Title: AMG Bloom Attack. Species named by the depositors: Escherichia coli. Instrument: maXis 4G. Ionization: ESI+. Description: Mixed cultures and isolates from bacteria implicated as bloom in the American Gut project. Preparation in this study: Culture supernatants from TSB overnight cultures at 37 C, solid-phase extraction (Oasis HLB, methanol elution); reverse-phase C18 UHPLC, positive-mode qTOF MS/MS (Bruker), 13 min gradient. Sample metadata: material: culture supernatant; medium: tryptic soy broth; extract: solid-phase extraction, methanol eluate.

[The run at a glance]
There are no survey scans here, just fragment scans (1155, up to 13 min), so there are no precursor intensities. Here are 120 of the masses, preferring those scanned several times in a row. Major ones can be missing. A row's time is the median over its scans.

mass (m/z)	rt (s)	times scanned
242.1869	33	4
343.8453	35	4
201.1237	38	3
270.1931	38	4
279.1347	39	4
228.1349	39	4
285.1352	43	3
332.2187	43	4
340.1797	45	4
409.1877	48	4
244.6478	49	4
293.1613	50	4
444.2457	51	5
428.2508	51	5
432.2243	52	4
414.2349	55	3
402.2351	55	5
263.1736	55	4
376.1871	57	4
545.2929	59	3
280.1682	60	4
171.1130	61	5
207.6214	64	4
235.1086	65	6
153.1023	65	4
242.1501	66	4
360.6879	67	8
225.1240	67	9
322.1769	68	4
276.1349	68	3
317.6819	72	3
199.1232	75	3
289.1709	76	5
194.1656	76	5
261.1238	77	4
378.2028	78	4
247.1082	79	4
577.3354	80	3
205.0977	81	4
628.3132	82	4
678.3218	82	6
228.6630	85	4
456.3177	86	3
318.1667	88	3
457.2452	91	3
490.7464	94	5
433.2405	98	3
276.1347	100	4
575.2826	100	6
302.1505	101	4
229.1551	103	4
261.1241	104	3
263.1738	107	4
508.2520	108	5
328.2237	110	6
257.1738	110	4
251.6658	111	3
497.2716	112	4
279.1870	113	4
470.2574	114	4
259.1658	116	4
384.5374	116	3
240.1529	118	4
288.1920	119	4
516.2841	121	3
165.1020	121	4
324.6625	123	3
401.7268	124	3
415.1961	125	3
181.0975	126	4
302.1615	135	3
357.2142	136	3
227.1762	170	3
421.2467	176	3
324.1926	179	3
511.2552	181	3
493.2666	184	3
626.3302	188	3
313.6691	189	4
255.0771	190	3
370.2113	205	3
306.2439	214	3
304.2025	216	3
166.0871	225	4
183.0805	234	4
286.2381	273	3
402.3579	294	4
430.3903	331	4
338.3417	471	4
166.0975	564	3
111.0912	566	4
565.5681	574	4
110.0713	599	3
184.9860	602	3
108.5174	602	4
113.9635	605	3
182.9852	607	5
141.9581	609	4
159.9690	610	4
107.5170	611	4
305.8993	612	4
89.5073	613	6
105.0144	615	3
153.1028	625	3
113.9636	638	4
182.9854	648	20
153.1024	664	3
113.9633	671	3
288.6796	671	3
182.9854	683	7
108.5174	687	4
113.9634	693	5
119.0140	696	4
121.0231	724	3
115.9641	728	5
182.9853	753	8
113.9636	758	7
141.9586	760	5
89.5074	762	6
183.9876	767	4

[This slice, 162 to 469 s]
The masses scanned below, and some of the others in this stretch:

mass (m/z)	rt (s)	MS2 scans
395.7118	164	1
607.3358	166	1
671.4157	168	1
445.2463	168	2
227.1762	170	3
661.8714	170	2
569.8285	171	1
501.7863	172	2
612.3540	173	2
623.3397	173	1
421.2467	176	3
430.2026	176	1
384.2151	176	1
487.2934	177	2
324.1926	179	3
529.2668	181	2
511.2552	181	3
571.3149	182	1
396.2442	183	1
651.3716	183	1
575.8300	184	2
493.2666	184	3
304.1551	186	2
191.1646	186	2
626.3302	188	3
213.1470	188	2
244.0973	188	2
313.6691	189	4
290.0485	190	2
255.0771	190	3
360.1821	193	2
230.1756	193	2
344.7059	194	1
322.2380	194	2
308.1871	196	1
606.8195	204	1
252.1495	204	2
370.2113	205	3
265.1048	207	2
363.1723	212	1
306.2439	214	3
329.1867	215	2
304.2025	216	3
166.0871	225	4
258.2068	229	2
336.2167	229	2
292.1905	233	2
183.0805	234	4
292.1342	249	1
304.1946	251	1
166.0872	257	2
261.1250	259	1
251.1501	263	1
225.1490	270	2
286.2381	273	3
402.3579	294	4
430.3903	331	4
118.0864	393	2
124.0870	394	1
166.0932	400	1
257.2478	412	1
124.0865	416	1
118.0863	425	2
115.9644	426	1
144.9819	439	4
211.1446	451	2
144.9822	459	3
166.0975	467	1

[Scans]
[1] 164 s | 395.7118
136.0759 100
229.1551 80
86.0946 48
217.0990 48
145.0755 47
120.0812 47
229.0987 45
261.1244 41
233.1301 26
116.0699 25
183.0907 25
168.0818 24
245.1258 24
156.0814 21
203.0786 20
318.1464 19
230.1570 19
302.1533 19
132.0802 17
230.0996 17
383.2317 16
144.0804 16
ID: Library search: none. No confident formula. Low-mass fragments fit 120.0812 C8H10N+, 116.0699 C5H10NO2+, 86.0946 C5H12N+.

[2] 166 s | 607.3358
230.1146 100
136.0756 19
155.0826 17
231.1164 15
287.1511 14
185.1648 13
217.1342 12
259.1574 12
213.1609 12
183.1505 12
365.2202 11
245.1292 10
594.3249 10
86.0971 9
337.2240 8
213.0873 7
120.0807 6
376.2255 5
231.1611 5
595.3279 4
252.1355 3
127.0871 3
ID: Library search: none. No confident formula. Low-mass fragments fit 120.0807 C8H10N+, 86.0971 C5H12N+.

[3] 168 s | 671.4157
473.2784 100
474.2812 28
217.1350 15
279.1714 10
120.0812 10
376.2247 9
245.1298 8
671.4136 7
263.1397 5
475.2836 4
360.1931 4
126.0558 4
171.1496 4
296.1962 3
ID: [M+H]+ of C35H54N6O7; a weak lead is CC(C)CC(NC(=O)C(Cc1ccccc1)NC(=O)C1CCCN1C(=O)C1CCCN1C(=O)C(NC(=O)C(N)C(C)C)C(C)C)C(=O)O or something close to it. Confidence 0.58. Class: Polypeptides.
Annotated peaks: 120.0812: C8H10N+; 217.1350: C13H17N2O+; 473.2784: C25H37N4O5+; 671.4136: precursor

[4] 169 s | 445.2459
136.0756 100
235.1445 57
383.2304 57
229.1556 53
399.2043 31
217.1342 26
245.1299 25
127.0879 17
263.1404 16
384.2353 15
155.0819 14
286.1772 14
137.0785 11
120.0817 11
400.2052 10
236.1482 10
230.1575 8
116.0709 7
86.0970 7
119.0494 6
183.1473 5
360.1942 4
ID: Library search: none. No confident formula. Losses from the precursor: C2H6O to 399.2043. Low-mass fragments fit 127.0879 C6H11N2O+, 116.0709 C5H10NO2+, 86.0970 C5H12N+.

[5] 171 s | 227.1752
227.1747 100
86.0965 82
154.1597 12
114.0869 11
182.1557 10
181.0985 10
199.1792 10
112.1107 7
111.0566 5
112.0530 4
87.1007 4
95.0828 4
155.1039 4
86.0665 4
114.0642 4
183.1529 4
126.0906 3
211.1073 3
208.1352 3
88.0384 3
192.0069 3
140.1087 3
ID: C12H23N2O2+; most likely C12H22N2O2 as [M+H]+. No structure assigned. Confidence 0.71. Class: Carboxylic acids and derivatives. A better scan would help confirm this.
Possible structures for C12H22N2O2 [M+H]+ (probability): Cyclo(L-leucyl-leucyl), CC(C)CC1NC(=O)C(CC(C)C)NC1=O 0.40; Cyclo-(Leu-Ile), CCC(C)C1N=C(O)C(CC(C)C)N=C1O 0.09; cyclo(L-isoleucyl-isoleucyl), CCC(C)C1NC(=O)C(C(C)CC)NC1=O 0.05; other 0.46
Annotated peaks: 86.0965: C5H12N+; 111.0566: C5H7N2O+; 112.1107: C7H14N+; 126.0906: C7H12NO+; 154.1597: C10H20N+; 199.1792: C11H23N2O+; 227.1747: precursor

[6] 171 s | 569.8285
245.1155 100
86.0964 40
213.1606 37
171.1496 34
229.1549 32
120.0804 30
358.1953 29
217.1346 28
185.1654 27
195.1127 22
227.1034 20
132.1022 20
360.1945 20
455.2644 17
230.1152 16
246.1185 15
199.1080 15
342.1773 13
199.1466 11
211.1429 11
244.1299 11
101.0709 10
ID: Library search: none. No confident formula. Low-mass fragments fit 101.0709 C4H9N2O+, 86.0964 C5H12N+.

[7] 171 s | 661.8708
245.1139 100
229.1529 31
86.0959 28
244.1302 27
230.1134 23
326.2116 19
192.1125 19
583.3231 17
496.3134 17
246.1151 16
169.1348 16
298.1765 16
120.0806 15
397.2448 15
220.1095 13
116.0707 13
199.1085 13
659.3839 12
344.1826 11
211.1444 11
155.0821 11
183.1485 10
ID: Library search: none. No confident formula. Low-mass fragments fit 169.1348 C9H17N2O+, 120.0806 C8H10N+, 116.0707 C5H10NO2+, 86.0959 C5H12N+.

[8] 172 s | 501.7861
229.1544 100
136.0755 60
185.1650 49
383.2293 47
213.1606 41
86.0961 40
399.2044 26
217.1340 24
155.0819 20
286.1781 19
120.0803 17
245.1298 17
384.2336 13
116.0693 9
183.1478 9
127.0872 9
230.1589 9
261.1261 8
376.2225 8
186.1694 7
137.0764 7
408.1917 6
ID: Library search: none. No confident formula. Low-mass fragments fit 116.0693 C5H10NO2+, 86.0961 C5H12N+.

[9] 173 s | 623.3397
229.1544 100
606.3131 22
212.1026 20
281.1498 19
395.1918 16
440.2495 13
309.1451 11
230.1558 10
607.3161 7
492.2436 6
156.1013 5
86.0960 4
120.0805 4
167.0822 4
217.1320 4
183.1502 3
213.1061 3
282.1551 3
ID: C29H47N6O9+; most likely C29H46N6O9 as [M+H]+. No structure assigned. Confidence 0.80.
Annotated peaks: 86.0960: C5H12N+; 120.0805: C8H10N+; 156.1013: C8H14NO2+; 167.0822: C8H11N2O2+; 212.1026: C9H14N3O3+; 229.1544: C11H21N2O3+; 395.1918: C18H27N4O6+; 606.3131: C29H44N5O9+

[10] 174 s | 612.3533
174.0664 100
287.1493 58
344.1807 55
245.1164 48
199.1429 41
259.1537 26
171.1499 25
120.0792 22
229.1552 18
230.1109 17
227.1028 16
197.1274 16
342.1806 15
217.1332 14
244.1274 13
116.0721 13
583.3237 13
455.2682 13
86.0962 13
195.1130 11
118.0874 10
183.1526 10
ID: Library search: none. No confident formula. Low-mass fragments fit 118.0874 C5H12NO2+, 86.0962 C5H12N+.

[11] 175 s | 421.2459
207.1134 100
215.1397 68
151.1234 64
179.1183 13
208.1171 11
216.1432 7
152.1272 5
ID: C21H33N4O5+; most likely C21H32N4O5 as [M+H]+. No structure assigned. Confidence 0.84. Class: Carboxylic acids and derivatives.
Annotated peaks: 151.1234: C9H15N2+; 179.1183: C10H15N2O+; 207.1134: C11H15N2O2+; 215.1397: C10H19N2O3+

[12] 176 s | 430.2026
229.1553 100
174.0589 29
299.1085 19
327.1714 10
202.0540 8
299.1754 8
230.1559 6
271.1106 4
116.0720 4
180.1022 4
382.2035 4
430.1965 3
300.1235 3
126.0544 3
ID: C19H32N3O6S+; most likely C19H31N3O6S as [M+H]+. No structure assigned. Confidence 0.88. Class: Carboxylic acids and derivatives.
Annotated peaks: 174.0589: C7H12NO2S+; 202.0540: C8H12NO3S+; 229.1553: C11H21N2O3+; 271.1106: C12H19N2O3S+; 299.1085: C18H19O2S+; 430.1965: precursor

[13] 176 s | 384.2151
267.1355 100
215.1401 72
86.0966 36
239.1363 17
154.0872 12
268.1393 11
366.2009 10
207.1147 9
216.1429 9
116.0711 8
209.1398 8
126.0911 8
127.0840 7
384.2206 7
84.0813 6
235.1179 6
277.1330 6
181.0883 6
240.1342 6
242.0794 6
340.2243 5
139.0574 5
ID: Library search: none. Tentative formulas, best first: C18H30N3O6+, score 0.08. Losses from the precursor: H2O to 366.2009. Low-mass fragments fit 154.0872 C8H12NO2+, 116.0711 C5H10NO2+, 86.0966 C5H12N+, 84.0813 C5H10N+.

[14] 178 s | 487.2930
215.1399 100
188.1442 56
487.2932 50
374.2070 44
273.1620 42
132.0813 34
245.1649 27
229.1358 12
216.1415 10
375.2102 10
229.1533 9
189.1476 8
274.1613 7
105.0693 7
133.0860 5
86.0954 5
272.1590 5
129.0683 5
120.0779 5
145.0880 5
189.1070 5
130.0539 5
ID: C26H39N4O5+; most likely C26H38N4O5 as [M+H]+. No structure assigned. Confidence 0.76.
Annotated peaks: 86.0954: C5H12N+; 105.0693: C8H9+; 129.0683: C10H9+; 132.0813: C9H10N+; 188.1442: C13H18N+; 215.1399: C10H19N2O3+; 229.1533: C11H21N2O3+; 245.1649: C15H21N2O+; 272.1590: C12H22N3O4+; 273.1620: C16H21N2O2+; 274.1613: C13H24NO5+; 487.2932: precursor

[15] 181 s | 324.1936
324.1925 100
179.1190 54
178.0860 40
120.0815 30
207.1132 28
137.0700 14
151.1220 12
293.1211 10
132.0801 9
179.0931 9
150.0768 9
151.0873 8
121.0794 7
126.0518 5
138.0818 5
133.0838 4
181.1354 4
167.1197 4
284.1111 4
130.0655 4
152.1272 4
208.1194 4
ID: C16H26N3O4+; most likely C16H25N3O4 as [M+H]+. No structure assigned. Confidence 0.83. Class: Carboxylic acids and derivatives. A better scan would help confirm this.
Annotated peaks: 120.0815: C8H10N+; 130.0655: C9H8N+; 132.0801: C9H10N+; 137.0700: C7H9N2O+; 150.0768: C5H12NO4+; 151.0873: C8H11N2O+; 151.1220: C9H15N2+; 178.0860: C10H12NO2+; 179.1190: C10H15N2O+; 207.1132: C11H15N2O2+; 324.1925: precursor

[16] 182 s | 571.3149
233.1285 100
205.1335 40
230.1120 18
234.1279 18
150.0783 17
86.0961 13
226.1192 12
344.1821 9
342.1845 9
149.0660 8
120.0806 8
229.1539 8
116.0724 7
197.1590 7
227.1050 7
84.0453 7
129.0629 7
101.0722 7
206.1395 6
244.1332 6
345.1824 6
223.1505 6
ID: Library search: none. No confident formula. Low-mass fragments fit 101.0722 C4H9N2O+, 86.0961 C5H12N+, 84.0453 C4H6NO+.

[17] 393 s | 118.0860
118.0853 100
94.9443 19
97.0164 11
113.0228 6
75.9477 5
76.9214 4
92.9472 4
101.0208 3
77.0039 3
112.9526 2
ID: Best ion formula, uncertain: C5H12NO2+. A better scan would help confirm this.

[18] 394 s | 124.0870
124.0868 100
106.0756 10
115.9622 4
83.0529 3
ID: Ion formula C6H10N3+; adduct and structure open. A better scan would help confirm this.

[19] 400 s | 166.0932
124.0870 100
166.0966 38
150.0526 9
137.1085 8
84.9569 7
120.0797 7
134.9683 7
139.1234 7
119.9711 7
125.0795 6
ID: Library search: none. No confident formula.

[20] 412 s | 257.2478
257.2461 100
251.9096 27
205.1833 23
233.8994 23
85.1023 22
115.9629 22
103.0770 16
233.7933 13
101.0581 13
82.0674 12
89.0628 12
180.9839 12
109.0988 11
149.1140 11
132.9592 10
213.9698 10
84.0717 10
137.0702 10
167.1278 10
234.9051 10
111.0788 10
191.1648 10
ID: Best ion formula, uncertain: C16H33O2+. Some main peaks are unassigned, so the spectrum may be mixed.

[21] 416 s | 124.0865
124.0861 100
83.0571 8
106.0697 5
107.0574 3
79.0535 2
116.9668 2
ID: Best ion formula, uncertain: C6H10N3+.

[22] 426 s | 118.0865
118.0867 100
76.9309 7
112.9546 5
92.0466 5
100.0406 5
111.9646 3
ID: Best ion formula, uncertain: C5H12NO2+.

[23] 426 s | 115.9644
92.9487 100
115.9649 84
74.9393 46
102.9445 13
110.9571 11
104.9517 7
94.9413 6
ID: Reads as inorganic or metal-containing ion. Confidence 0.80.

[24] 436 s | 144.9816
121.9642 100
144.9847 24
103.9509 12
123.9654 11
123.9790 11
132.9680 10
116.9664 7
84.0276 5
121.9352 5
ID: Reads as inorganic or metal-containing ion. Confidence 0.80.

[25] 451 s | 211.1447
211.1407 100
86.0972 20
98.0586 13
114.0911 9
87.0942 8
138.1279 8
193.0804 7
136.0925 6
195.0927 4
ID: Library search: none. Tentative formulas, best first: C11H19N2O2+, score 0.41. Low-mass fragments fit 138.1279 C9H16N+, 86.0972 C5H12N+.

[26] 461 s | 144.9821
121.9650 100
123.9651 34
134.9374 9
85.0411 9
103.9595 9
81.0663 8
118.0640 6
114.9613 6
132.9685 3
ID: Best ion formula, uncertain: C5H2N2NaS+. Some main peaks are unassigned, so the spectrum may be mixed.

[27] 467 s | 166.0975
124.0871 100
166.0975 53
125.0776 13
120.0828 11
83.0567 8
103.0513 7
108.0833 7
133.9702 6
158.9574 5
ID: C8H12N3O+; most likely C8H11N3O as [M+H]+. No structure assigned. A better scan would help confirm this. Confidence 0.79.
Possible structures for C8H11N3O [M+H]+ (probability): N-(2,5-dimethylpyrimidin-4-yl)acetamide, CC(=O)Nc1nc(C)ncc1C (in silico) 0.07; CC(=O)Nc1cnc(C)nc1C (in silico) 0.03; CC(=O)Nc1nc(C)cnc1C (in silico) 0.03; other 0.87
Annotated peaks: 124.0871: C6H10N3+; 166.0975: precursor

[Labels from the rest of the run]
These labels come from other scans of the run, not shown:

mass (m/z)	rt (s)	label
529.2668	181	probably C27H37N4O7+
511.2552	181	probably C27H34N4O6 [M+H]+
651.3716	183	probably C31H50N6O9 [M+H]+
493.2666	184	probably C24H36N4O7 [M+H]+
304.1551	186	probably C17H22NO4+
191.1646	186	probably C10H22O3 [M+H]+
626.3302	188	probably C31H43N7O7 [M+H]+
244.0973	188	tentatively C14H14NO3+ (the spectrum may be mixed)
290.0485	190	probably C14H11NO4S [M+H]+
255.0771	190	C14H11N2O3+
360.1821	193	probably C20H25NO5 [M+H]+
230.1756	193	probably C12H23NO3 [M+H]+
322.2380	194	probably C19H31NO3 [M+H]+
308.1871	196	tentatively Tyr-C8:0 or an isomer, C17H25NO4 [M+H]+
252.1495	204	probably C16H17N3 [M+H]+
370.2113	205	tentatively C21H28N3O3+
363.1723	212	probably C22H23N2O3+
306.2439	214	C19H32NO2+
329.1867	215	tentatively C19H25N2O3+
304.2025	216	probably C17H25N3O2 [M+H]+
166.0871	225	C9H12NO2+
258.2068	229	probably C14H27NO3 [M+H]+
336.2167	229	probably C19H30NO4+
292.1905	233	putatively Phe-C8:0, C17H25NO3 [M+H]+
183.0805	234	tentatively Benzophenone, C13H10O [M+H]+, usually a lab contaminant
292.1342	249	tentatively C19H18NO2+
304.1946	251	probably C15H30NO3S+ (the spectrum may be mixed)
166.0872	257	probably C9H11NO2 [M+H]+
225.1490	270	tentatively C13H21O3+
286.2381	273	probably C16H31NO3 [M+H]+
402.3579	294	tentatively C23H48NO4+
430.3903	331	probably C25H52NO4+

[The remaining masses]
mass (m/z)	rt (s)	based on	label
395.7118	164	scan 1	unknown
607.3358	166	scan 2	unknown
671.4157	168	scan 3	tentatively CC(C)CC(NC(=O)C(Cc1ccccc1)NC(=O)C1CCCN1C(=O)C1CCCN1C(=O)C(NC(=O)C(N)C(C)C)C(C)C)C(=O)O or an isomer, C35H54N6O7 [M+H]+
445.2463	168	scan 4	unknown
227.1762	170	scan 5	probably C12H22N2O2 [M+H]+
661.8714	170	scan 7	unknown
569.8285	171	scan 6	unknown
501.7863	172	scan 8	unknown
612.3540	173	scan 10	unknown
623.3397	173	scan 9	probably C29H46N6O9 [M+H]+
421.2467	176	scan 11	probably C21H32N4O5 [M+H]+
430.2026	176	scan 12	probably C19H31N3O6S [M+H]+
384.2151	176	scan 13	unknown
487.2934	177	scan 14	probably C26H38N4O5 [M+H]+
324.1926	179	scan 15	probably C16H25N3O4 [M+H]+
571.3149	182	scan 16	unknown
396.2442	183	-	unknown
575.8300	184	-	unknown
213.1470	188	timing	probably [M+Na]+ of the molecule that gives 191.1646 (C10H22O3)
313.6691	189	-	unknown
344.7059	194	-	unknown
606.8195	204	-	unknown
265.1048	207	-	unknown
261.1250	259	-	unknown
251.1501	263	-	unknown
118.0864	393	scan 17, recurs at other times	tentatively C5H12NO2+ (perhaps background, or a peak's tail)
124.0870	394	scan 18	probably C6H10N3+
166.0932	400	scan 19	unknown
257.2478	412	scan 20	tentatively C16H33O2+ (the spectrum may be mixed)
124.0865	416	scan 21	tentatively C6H10N3+
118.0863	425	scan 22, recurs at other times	tentatively C5H12NO2+ (perhaps background, or a peak's tail)
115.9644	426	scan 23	probably an inorganic or metal-containing ion
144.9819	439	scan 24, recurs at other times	probably an inorganic or metal-containing ion (perhaps background, or a peak's tail)
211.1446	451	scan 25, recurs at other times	unknown (perhaps background, or a peak's tail)
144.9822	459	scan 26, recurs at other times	tentatively C5H2N2NaS+ (the spectrum may be mixed) (perhaps background, or a peak's tail)
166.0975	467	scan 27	probably C8H11N3O [M+H]+

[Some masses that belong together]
- At 186 s, 2 masses probably come from one molecule, C10H22O3: 191.1646 [M+H]+ and 213.1470 [M+Na]+.